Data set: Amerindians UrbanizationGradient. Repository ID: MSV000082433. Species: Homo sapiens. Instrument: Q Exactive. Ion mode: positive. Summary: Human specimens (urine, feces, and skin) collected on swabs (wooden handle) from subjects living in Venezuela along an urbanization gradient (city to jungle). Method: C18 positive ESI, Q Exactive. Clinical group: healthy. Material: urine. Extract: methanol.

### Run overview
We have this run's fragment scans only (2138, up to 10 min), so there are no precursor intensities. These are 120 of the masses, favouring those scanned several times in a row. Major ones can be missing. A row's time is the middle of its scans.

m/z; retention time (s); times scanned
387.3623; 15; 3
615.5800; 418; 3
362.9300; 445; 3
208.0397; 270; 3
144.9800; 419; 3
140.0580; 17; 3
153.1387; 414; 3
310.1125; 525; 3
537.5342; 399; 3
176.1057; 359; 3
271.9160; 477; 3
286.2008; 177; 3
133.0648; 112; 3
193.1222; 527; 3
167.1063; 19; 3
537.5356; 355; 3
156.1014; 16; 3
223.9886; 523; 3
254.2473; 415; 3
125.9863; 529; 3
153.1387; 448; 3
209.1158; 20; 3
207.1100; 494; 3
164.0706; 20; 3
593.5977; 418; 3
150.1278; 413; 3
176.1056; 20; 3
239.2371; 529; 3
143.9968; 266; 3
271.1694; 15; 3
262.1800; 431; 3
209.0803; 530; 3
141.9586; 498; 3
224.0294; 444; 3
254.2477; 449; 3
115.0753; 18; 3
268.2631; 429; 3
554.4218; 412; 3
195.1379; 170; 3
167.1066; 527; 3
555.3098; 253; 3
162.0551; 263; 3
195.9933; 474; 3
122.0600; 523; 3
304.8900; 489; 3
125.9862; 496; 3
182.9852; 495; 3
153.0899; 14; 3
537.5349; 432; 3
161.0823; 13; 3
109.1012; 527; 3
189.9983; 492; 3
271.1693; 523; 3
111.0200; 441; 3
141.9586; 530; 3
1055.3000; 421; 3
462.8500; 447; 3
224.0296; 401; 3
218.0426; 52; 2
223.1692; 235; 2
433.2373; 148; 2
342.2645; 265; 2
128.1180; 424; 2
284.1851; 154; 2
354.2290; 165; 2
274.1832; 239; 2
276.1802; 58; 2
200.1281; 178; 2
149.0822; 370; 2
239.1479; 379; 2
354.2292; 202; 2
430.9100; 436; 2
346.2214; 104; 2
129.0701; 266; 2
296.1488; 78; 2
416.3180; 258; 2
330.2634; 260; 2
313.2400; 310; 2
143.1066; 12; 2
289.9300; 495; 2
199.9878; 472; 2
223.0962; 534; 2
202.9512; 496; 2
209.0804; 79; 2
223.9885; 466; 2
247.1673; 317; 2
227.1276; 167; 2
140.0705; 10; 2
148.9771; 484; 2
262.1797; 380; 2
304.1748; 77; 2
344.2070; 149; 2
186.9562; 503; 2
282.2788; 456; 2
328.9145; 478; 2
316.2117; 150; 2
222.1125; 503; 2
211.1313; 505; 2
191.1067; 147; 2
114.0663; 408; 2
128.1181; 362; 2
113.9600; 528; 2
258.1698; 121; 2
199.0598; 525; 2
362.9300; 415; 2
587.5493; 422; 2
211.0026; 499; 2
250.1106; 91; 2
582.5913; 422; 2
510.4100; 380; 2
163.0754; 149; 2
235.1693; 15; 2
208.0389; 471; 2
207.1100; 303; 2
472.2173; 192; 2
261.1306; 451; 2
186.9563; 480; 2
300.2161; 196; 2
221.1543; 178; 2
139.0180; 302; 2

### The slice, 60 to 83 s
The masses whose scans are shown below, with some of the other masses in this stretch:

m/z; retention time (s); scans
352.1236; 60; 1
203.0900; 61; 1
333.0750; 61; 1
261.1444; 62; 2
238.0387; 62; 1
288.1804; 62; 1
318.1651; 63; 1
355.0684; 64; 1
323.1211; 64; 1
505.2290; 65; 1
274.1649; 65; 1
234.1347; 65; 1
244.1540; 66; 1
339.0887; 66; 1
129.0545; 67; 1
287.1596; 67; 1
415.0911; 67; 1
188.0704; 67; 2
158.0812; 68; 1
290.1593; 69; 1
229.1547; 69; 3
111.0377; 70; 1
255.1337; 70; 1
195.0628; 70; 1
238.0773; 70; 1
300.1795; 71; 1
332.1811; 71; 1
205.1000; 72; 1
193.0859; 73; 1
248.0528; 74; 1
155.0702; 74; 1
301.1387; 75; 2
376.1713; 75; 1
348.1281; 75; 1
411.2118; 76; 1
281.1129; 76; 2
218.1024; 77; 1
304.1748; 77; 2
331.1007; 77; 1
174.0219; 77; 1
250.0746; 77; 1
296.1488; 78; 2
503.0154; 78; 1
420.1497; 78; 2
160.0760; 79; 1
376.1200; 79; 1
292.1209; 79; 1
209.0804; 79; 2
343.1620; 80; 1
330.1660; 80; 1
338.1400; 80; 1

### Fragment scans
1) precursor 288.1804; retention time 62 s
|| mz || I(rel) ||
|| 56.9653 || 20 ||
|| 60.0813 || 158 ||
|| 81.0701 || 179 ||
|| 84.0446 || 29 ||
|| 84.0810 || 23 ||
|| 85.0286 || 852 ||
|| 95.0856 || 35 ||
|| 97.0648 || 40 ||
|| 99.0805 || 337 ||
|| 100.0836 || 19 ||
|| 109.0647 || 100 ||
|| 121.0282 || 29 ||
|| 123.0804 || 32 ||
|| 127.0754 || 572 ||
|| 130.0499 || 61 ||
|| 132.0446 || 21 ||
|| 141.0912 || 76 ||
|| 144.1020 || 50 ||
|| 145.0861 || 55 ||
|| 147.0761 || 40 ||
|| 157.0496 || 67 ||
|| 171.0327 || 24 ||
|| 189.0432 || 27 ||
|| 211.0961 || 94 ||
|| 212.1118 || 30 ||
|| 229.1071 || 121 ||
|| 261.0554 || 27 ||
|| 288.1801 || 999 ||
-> [M+H]+ of CAR 7:1;O, C14H25NO5 (rule-based lipid annotation).
Peak formulas, by exact mass:
- 60.0813: C3H10N+
- 81.0701: C6H9+
- 85.0286: C4H5O2+
- 95.0856: C7H11+
- 97.0648: C6H9O+
- 99.0805: C6H11O+
- 109.0647: C7H9O+
- 127.0754: C7H11O2+
- 130.0499: C5H8NO3+
- 141.0912: C8H13O2+
- 144.1020: C7H14NO2+
- 145.0861: C7H13O3+
- 157.0496: C7H9O4+
- 211.0961: C11H15O4+
- 229.1071: C11H17O5+
- 288.1801: precursor

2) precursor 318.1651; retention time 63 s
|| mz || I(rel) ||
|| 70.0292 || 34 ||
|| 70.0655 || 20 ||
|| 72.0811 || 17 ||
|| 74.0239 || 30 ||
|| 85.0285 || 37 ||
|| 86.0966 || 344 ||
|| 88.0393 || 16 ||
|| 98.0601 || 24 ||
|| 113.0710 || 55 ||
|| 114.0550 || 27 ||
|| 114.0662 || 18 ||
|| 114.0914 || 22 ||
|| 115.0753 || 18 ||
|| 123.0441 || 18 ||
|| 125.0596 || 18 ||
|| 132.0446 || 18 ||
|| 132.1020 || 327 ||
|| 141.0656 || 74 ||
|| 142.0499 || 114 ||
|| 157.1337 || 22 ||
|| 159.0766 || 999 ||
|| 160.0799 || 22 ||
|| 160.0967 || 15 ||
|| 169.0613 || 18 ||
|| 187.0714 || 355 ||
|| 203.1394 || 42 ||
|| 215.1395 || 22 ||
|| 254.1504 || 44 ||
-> Likely formula C13H23N3O6 ([M+H]+, ion C13H24N3O6+).
Structure candidates for C13H23N3O6 [M+H]+, most likely first:
- Asp-Ala-Leu, CC(C)CC(NC(=O)C(C)NC(=O)C(N)CC(=O)O)C(=O)O 18%
- Asp-Ala-Ile, CCC(C)C(NC(=O)C(C)NC(=O)C(N)CC(=O)O)C(=O)O 11%
- other 71%
Peak formulas, by exact mass:
- 86.0966: C5H12N+
- 113.0710: C5H9N2O+
- 132.1020: C6H14NO2+
- 141.0656: C6H9N2O2+
- 142.0499: C6H8NO3+
- 159.0766: C6H11N2O3+
- 187.0714: C7H11N2O4+
- 203.1394: C9H19N2O3+
- 254.1504: C12H20N3O3+

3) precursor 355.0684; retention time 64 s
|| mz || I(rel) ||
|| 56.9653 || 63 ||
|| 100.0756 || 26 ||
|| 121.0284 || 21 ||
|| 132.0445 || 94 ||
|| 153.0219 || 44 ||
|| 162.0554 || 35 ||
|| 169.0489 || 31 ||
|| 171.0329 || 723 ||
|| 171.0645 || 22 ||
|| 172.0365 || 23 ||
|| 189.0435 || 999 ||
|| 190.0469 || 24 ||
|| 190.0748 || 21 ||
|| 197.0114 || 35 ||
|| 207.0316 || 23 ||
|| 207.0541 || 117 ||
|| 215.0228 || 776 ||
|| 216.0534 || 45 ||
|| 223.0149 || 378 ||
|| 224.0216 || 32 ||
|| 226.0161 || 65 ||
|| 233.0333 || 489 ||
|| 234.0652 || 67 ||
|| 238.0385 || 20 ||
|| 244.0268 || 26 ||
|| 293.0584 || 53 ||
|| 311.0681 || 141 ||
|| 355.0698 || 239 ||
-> Likely metal adduct ion.

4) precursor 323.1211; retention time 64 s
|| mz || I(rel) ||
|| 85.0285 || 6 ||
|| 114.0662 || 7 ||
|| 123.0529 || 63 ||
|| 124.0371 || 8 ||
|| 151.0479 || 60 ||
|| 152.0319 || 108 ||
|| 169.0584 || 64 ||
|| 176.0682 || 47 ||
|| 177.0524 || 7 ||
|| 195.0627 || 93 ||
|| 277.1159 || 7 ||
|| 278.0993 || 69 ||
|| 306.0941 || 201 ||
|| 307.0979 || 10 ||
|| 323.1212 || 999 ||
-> Likely formula C13H20N2O6 ([M+Na]+, ion C13H20N2NaO6+). Likely class: Carboxylic acids and derivatives.
Peak formulas, by exact mass:
- 123.0529: C4H8N2NaO+
- 151.0479: C5H8N2NaO2+
- 152.0319: C5H7NNaO3+
- 169.0584: C5H10N2NaO3+
- 176.0682: C8H11NNaO2+
- 195.0627: C8H12NaO4+
- 278.0993: C12H17NNaO5+
- 306.0941: C13H17NNaO6+
- 323.1212: precursor

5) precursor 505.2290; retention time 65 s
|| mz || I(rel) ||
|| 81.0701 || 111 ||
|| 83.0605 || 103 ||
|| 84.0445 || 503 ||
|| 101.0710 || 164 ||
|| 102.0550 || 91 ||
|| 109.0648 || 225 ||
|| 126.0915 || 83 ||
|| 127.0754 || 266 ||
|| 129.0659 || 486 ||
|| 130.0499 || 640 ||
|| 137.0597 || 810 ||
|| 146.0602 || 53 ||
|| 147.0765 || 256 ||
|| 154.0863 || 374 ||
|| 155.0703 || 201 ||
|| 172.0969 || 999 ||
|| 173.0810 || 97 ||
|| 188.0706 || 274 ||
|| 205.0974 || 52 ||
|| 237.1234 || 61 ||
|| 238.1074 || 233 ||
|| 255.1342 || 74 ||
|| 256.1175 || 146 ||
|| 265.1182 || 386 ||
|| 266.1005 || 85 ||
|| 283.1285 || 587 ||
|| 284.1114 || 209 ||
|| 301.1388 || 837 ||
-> Likely formula C24H32N4O8 ([M+H]+, ion C24H33N4O8+).
Peak formulas, by exact mass:
- 81.0701: C6H9+
- 83.0605: C4H7N2+
- 84.0445: C4H6NO+
- 101.0710: C4H9N2O+
- 102.0550: C4H8NO2+
- 109.0648: C7H9O+
- 126.0915: C7H12NO+
- 127.0754: C7H11O2+
- 129.0659: C5H9N2O2+
- 130.0499: C5H8NO3+
- 137.0597: C8H9O2+
- 146.0602: C9H8NO+
- 147.0765: C5H11N2O3+
- 154.0863: C8H12NO2+
- 155.0703: C8H11O3+
- 172.0969: C8H14NO3+
- 173.0810: C8H13O4+
- 188.0706: C11H10NO2+
- 205.0974: C11H13N2O2+
- 237.1234: C12H17N2O3+
- 238.1074: C12H16NO4+
- 255.1342: C12H19N2O4+
- 256.1175: C12H18NO5+
- 265.1182: C13H17N2O4+
- 283.1285: C13H19N2O5+
- 301.1388: C13H21N2O6+

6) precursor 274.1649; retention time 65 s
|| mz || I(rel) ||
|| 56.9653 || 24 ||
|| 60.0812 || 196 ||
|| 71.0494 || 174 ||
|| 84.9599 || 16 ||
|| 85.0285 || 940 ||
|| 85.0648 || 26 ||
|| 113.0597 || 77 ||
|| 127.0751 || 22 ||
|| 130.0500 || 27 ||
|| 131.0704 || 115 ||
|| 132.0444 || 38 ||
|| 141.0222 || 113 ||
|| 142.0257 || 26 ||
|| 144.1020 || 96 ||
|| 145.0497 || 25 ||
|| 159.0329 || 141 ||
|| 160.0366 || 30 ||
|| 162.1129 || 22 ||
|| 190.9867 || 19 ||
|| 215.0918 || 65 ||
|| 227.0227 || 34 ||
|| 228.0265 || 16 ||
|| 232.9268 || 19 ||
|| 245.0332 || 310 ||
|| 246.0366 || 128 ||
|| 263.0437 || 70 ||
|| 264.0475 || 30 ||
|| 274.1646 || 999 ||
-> [M+H]+ of CAR 6:1;O, C13H23NO5 (rule-based lipid annotation). The places of the oxygens and of any double bond are not determined.
Peak formulas, by exact mass:
- 60.0812: C3H10N+
- 71.0494: C4H7O+
- 85.0285: C4H5O2+
- 113.0597: C6H9O2+
- 131.0704: C6H11O3+
- 132.0444: C8H6NO+
- 144.1020: C7H14NO2+
- 215.0918: C10H15O5+
- 274.1646: precursor

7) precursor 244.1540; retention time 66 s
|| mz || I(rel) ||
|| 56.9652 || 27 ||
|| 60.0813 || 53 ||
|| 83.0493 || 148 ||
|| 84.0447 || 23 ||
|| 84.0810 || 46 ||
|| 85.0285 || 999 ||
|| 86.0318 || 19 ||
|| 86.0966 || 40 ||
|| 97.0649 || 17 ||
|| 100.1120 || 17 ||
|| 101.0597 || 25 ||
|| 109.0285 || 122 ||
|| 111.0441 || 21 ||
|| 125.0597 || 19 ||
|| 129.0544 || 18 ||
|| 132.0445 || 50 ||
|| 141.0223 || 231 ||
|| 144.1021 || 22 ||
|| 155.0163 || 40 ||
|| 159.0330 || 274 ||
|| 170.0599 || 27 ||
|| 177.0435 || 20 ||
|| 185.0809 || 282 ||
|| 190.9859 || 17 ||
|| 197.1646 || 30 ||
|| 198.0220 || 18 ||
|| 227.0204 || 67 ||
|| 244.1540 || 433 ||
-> Fragments are those of a acylcarnitine. Mass fits CAR 5:1, C12H21NO4, as [M+H]+.
Peak formulas, by exact mass:
- 60.0813: C3H10N+
- 83.0493: C5H7O+
- 84.0810: C5H10N+
- 85.0285: C4H5O2+
- 86.0966: C5H12N+
- 109.0285: C6H5O2+
- 132.0445: C8H6NO+
- 185.0809: C9H13O4+
- 244.1540: precursor

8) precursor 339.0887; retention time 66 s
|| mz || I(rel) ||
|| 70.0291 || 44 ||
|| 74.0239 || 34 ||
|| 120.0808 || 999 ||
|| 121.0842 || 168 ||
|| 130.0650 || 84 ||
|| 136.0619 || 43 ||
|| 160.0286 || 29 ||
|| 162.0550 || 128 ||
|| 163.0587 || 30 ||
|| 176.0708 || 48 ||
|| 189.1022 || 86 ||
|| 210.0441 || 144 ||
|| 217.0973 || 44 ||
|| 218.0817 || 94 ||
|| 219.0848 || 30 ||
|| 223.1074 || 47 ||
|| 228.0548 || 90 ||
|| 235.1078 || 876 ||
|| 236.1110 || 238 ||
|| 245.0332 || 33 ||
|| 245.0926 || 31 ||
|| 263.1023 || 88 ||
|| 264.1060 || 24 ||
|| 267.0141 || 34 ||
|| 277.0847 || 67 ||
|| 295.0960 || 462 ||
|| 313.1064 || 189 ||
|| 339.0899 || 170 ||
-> Small ions: 130.0650 C9H8N+, 120.0808 C8H10N+. Commonly read as 120.0808 (phenylalanine immonium), though other structures fit. Formula: undetermined. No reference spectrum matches.

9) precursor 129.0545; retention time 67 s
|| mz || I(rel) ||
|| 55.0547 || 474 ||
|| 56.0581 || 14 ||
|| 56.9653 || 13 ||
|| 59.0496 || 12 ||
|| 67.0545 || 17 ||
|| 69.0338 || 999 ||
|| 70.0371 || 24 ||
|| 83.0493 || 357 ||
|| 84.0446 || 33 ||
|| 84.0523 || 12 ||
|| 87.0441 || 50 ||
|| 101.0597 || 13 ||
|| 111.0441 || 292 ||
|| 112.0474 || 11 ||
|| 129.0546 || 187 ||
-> The ion is C6H9O3+. May be an in-source fragment.
Peak formulas, by exact mass:
- 55.0547: C4H7+
- 69.0338: C4H5O+
- 83.0493: C5H7O+
- 87.0441: C4H7O2+
- 111.0441: C6H7O2+
- 129.0546: precursor

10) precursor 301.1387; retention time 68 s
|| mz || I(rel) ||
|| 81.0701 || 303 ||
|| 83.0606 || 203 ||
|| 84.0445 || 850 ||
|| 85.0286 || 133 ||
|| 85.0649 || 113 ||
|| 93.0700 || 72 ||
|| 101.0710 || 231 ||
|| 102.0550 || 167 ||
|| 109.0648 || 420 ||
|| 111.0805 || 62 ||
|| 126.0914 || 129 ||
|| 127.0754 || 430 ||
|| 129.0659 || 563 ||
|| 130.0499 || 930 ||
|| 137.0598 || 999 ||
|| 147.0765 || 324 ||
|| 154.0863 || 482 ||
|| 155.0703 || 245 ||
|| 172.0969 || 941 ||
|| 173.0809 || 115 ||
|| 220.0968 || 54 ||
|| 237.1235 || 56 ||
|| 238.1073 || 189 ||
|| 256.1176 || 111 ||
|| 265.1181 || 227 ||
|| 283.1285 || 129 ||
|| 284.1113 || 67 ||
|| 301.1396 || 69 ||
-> The ion is C13H21N2O6+. Likely class: Carboxylic acids and derivatives.
Peak formulas, by exact mass:
- 81.0701: C6H9+
- 83.0606: C4H7N2+
- 84.0445: C4H6NO+
- 85.0286: C4H5O2+
- 85.0649: C5H9O+
- 93.0700: C7H9+
- 101.0710: C4H9N2O+
- 102.0550: C4H8NO2+
- 109.0648: C7H9O+
- 111.0805: C7H11O+
- 126.0914: C7H12NO+
- 127.0754: C7H11O2+
- 129.0659: C5H9N2O2+
- 130.0499: C5H8NO3+
- 137.0598: C8H9O2+
- 147.0765: C5H11N2O3+
- 154.0863: C8H12NO2+
- 155.0703: C8H11O3+
- 172.0969: C8H14NO3+
- 173.0809: C8H13O4+
- 220.0968: C12H14NO3+
- 237.1235: C12H17N2O3+
- 238.1073: C12H16NO4+
- 256.1176: C12H18NO5+
- 265.1181: C13H17N2O4+
- 283.1285: C13H19N2O5+
- 284.1113: C13H18NO6+
- 301.1396: precursor

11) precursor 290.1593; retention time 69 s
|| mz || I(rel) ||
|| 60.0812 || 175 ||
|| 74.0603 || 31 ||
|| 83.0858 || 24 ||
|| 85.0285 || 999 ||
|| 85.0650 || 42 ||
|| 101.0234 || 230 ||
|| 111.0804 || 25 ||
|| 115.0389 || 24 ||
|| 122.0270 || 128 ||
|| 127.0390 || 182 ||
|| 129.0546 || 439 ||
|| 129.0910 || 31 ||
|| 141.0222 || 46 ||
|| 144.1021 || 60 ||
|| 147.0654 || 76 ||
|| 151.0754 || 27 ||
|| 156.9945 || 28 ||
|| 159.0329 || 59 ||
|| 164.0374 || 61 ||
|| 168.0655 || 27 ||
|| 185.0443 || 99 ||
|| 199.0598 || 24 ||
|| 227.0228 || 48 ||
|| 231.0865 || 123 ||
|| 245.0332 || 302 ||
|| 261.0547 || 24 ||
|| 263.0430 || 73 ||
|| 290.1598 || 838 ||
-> CAR 6:1;O2, C13H23NO6, [M+H]+; acylcarnitine by its class-specific fragments.
Peak formulas, by exact mass:
- 60.0812: C3H10N+
- 85.0285: C4H5O2+
- 85.0650: C5H9O+
- 101.0234: C4H5O3+
- 127.0390: C6H7O3+
- 129.0546: C6H9O3+
- 144.1021: C7H14NO2+
- 147.0654: C6H11O4+
- 231.0865: C10H15O6+
- 290.1598: precursor

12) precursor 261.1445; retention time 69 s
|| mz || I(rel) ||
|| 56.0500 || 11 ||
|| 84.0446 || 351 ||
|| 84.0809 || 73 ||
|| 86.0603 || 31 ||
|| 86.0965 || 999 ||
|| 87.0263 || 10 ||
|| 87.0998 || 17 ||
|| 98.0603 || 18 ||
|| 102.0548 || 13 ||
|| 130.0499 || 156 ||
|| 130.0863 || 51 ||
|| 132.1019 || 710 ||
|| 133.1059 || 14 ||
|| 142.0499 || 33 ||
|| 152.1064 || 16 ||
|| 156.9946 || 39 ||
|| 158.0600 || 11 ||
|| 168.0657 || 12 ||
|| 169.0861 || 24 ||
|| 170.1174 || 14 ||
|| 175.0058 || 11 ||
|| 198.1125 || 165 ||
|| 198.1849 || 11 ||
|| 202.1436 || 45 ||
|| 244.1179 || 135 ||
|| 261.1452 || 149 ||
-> Level 2: gamma-Glutamylleucine | C11H20N2O5 | [M+H]+ | O=C(O)C(N)CCC(O)=NC(CC(C)C)C(=O)O A positional isomer or stereoisomer could give the same spectrum.
Peak formulas, by exact mass:
- 56.0500: C3H6N+
- 84.0446: C4H6NO+
- 86.0603: C4H8NO+
- 86.0965: C5H12N+
- 102.0548: C4H8NO2+
- 130.0499: C5H8NO3+
- 132.1019: C6H14NO2+
- 142.0499: C6H8NO3+
- 152.1064: C9H14NO+
- 169.0861: C9H13O3+
- 170.1174: C9H16NO2+
- 198.1125: C10H16NO3+
- 244.1179: C11H18NO5+
- 261.1452: precursor

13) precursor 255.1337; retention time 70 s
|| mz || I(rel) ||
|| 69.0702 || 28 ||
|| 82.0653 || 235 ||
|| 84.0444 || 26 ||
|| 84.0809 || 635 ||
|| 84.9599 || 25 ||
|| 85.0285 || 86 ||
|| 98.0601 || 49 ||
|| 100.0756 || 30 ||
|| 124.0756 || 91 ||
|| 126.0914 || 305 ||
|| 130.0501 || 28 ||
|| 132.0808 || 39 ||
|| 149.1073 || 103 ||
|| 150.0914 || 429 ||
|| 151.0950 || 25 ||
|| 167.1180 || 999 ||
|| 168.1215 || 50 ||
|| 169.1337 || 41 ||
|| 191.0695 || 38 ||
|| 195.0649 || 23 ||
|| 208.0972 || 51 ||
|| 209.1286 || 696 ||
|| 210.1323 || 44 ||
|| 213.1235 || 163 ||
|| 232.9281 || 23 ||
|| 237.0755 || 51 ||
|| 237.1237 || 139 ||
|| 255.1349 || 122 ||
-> Likely formula C12H18N2O4 ([M+H]+, ion C12H19N2O4+).
Structure candidates for C12H18N2O4 [M+H]+, most likely first:
- 2-acetamido-6-(5-oxo-2H-pyrrol-1-yl)hexanoic acid, CC(=O)NC(CCCCN1CC=CC1=O)C(=O)O 28%
- CC#CC(=O)NCCCCC(NC(C)=O)C(=O)O (in silico) 3%
- other 69%
Peak formulas, by exact mass:
- 82.0653: C5H8N+
- 84.0809: C5H10N+
- 85.0285: C4H5O2+
- 98.0601: C5H8NO+
- 124.0756: C7H10NO+
- 126.0914: C7H12NO+
- 149.1073: C9H13N2+
- 150.0914: C9H12NO+
- 167.1180: C9H15N2O+
- 169.1337: C9H17N2O+
- 208.0972: C11H14NO3+
- 209.1286: C11H17N2O2+
- 213.1235: C10H17N2O3+
- 237.1237: C12H17N2O3+
- 255.1349: precursor

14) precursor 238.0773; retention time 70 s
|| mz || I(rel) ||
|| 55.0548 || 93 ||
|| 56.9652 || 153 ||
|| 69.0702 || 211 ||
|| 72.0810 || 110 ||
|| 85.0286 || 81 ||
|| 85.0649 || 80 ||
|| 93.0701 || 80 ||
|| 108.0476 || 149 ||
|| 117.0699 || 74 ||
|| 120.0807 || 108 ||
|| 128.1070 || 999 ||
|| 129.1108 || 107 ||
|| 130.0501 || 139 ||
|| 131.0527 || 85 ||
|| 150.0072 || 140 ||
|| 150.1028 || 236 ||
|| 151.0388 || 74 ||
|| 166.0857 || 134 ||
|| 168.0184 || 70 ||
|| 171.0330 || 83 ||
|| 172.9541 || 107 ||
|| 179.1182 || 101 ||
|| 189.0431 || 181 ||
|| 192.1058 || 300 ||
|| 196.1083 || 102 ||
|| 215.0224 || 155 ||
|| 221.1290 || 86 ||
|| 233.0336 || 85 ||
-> Formula: undetermined. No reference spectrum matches.

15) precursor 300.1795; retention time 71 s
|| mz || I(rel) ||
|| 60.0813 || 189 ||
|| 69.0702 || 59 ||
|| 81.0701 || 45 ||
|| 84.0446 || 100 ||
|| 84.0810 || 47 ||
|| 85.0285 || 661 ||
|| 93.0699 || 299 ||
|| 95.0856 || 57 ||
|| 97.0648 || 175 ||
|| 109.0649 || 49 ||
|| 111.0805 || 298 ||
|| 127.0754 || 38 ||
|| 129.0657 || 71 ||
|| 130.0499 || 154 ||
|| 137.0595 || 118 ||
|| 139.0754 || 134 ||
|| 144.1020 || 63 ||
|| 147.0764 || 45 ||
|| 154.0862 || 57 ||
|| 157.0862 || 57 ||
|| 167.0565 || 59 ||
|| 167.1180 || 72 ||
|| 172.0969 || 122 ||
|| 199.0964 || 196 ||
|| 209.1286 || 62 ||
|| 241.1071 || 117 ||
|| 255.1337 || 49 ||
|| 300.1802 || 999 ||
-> acylcarnitine; CAR 8:2;O; C15H25NO5; [M+H]+.
Peak formulas, by exact mass:
- 60.0813: C3H10N+
- 69.0702: C5H9+
- 81.0701: C6H9+
- 84.0446: C4H6NO+
- 84.0810: C5H10N+
- 85.0285: C4H5O2+
- 93.0699: C7H9+
- 95.0856: C7H11+
- 97.0648: C6H9O+
- 109.0649: C7H9O+
- 111.0805: C7H11O+
- 127.0754: C7H11O2+
- 130.0499: C5H8NO3+
- 137.0595: C8H9O2+
- 139.0754: C8H11O2+
- 144.1020: C7H14NO2+
- 154.0862: C8H12NO2+
- 157.0862: C8H13O3+
- 172.0969: C8H14NO3+
- 199.0964: C10H15O4+
- 241.1071: C12H17O5+
- 300.1802: precursor

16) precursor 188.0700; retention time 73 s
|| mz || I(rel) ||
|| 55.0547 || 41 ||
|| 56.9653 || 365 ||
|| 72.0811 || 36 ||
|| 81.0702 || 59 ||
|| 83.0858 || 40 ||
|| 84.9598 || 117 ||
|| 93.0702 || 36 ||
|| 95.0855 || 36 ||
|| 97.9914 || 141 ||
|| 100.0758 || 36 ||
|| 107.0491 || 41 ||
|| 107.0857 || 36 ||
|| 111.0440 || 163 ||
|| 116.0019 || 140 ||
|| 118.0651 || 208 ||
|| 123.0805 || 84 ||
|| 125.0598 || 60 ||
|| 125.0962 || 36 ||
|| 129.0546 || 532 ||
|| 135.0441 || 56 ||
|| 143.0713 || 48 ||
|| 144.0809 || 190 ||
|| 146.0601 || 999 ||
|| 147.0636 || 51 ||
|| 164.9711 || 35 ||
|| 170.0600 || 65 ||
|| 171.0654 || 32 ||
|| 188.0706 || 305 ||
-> The ion is C11H10NO2+. May be an in-source fragment.
Peak formulas, by exact mass:
- 107.0491: C7H7O+
- 111.0440: C6H7O2+
- 118.0651: C8H8N+
- 135.0441: C8H7O2+
- 144.0809: C10H10N+
- 146.0601: C9H8NO+
- 170.0600: C11H8NO+
- 188.0706: precursor

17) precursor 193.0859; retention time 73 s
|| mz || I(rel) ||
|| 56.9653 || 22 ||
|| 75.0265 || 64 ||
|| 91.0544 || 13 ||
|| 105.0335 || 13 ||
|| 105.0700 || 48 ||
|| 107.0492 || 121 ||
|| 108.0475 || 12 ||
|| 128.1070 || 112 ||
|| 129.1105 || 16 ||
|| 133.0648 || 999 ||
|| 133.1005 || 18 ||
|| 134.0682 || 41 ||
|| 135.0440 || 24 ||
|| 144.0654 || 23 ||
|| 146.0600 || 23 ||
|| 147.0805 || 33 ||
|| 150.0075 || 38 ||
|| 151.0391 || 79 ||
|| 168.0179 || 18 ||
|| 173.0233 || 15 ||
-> The ion is C11H13O3+.
Peak formulas, by exact mass:
- 105.0700: C8H9+
- 107.0492: C7H7O+
- 133.0648: C9H9O+
- 151.0391: C8H7O3+

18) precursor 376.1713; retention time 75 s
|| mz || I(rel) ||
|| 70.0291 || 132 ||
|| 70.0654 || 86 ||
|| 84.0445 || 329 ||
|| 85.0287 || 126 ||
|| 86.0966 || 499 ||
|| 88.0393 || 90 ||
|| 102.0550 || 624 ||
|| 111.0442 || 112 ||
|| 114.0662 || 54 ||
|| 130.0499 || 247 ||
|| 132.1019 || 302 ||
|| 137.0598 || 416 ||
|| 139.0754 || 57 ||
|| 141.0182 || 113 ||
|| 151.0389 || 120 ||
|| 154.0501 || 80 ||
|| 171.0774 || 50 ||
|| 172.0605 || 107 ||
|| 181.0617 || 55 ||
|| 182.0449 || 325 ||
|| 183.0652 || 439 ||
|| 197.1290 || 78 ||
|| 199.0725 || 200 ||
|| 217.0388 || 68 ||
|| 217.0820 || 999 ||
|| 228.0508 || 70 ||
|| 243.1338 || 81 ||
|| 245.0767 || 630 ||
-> Likely formula C15H25N3O8 ([M+H]+, ion C15H26N3O8+).
Structure candidates for C15H25N3O8 [M+H]+, most likely first:
- Asp-Glu-Ile, CCC(C)C(NC(=O)C(CCC(=O)O)NC(=O)C(N)CC(=O)O)C(=O)O 9%
- Asp-Glu-Leu, CC(C)CC(NC(=O)C(CCC(=O)O)NC(=O)C(N)CC(=O)O)C(=O)O 8%
- other 83%
Peak formulas, by exact mass:
- 70.0291: C3H4NO+
- 70.0654: C4H8N+
- 84.0445: C4H6NO+
- 85.0287: C4H5O2+
- 86.0966: C5H12N+
- 88.0393: C3H6NO2+
- 102.0550: C4H8NO2+
- 111.0442: C6H7O2+
- 114.0662: C4H8N3O+
- 130.0499: C5H8NO3+
- 132.1019: C6H14NO2+
- 137.0598: C8H9O2+
- 139.0754: C8H11O2+
- 141.0182: C6H5O4+
- 151.0389: C8H7O3+
- 154.0501: C7H8NO3+
- 171.0774: C7H11N2O3+
- 172.0605: C7H10NO4+
- 181.0617: C8H9N2O3+
- 182.0449: C8H8NO4+
- 183.0652: C9H11O4+
- 197.1290: C10H17N2O2+
- 199.0725: C8H11N2O4+
- 217.0820: C8H13N2O5+
- 228.0508: C9H10NO6+
- 243.1338: C11H19N2O4+
- 245.0767: C9H13N2O6+

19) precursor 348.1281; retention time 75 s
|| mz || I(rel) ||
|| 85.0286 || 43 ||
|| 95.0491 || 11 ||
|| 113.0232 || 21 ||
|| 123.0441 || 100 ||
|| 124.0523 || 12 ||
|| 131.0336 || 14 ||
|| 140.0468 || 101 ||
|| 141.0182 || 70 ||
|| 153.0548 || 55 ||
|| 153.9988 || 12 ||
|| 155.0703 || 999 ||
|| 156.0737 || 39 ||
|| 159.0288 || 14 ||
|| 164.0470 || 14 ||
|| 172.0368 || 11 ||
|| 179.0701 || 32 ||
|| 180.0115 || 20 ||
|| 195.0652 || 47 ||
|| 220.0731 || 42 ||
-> Likely formula C14H18O9 ([M+NH4]+, ion C14H22NO9+).
Peak formulas, by exact mass:
- 85.0286: C4H5O2+
- 123.0441: C7H7O2+
- 140.0468: C7H8O3+•
- 141.0182: C6H5O4+
- 153.0548: C8H9O3+
- 155.0703: C8H11O3+
- 195.0652: C10H11O4+

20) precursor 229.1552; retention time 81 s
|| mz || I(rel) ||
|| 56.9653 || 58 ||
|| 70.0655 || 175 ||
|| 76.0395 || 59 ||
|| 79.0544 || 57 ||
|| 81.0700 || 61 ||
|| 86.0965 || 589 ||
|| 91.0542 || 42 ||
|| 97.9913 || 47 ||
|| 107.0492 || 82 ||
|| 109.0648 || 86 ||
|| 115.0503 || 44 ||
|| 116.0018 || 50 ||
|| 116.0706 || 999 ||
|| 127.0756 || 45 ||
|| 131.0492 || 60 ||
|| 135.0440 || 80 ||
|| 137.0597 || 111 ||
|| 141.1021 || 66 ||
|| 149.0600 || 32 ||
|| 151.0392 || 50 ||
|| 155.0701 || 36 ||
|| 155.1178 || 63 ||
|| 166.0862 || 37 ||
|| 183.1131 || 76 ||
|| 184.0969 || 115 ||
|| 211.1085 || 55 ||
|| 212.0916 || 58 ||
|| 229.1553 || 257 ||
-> Likely formula C11H20N2O3 ([M+H]+, ion C11H21N2O3+). Likely class: Carboxylic acids and derivatives.
Structure candidates for C11H20N2O3 [M+H]+, most likely first:
- Leucylproline, CC(C)CC(N)C(=O)N1CCCC1C(=O)O 8%
- H-Ile-Pro-OH, CCC(C)C(N)C(=O)N1CCCC1C(=O)O 7%
- other 85%
Peak formulas, by exact mass:
- 70.0655: C4H8N+
- 76.0395: C2H6NO2+
- 79.0544: C6H7+
- 81.0700: C6H9+
- 86.0965: C5H12N+
- 91.0542: C7H7+
- 107.0492: C7H7O+
- 109.0648: C7H9O+
- 115.0503: C4H7N2O2+
- 116.0706: C5H10NO2+
- 127.0756: C7H11O2+
- 137.0597: C8H9O2+
- 141.1021: C7H13N2O+
- 155.1178: C8H15N2O+
- 183.1131: C9H15N2O2+
- 184.0969: C9H14NO3+
- 229.1553: precursor

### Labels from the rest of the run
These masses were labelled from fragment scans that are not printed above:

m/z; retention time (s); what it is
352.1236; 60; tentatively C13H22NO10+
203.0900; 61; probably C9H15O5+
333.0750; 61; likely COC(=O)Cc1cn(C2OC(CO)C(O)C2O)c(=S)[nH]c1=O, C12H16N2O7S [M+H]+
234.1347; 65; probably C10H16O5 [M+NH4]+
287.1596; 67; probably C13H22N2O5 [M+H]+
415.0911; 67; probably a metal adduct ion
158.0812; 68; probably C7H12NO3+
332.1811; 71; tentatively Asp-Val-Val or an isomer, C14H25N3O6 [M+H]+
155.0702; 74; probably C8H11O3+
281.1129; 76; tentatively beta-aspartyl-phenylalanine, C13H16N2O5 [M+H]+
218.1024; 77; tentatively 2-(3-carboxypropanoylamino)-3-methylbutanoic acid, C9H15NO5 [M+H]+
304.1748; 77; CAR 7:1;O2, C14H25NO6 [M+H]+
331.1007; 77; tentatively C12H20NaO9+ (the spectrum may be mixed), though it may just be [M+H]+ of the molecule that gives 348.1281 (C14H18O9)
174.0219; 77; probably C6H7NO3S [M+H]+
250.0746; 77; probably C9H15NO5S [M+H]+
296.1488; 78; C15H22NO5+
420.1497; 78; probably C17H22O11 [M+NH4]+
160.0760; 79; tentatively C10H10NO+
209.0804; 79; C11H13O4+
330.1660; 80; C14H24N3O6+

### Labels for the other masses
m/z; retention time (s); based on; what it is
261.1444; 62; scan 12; putatively gamma-Glutamylleucine or an isomer, C11H20N2O5 [M+H]+
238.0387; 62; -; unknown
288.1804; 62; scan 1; CAR 7:1;O, C14H25NO5 [M+H]+
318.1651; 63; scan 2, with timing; probably [M+NH4]+ of the molecule that gives 323.1211 (C13H20N2O6)
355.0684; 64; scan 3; probably a metal adduct ion
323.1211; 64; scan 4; probably C13H20N2O6 [M+Na]+
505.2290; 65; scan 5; probably C24H32N4O8 [M+H]+
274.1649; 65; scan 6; CAR 6:1;O, C13H23NO5 [M+H]+
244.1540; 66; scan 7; CAR 5:1, C12H21NO4 [M+H]+
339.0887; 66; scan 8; unknown
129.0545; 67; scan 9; C6H9O3+
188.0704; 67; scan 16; C11H10NO2+
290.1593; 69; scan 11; CAR 6:1;O2, C13H23NO6 [M+H]+
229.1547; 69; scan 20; probably C11H20N2O3 [M+H]+
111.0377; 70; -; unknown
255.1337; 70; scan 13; probably C12H18N2O4 [M+H]+
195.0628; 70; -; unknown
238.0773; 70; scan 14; unknown
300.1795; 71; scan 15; CAR 8:2;O, C15H25NO5 [M+H]+
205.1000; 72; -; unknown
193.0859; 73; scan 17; C11H13O3+
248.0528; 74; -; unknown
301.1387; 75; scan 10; C13H21N2O6+
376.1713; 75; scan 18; probably C15H25N3O8 [M+H]+
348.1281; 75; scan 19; probably C14H18O9 [M+NH4]+
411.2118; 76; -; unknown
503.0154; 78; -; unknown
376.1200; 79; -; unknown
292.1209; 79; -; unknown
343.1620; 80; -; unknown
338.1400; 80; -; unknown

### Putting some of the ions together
- At 64 s, 2 masses probably come from one molecule, C13H20N2O6: 323.1211 [M+Na]+ and 318.1651 [M+NH4]+.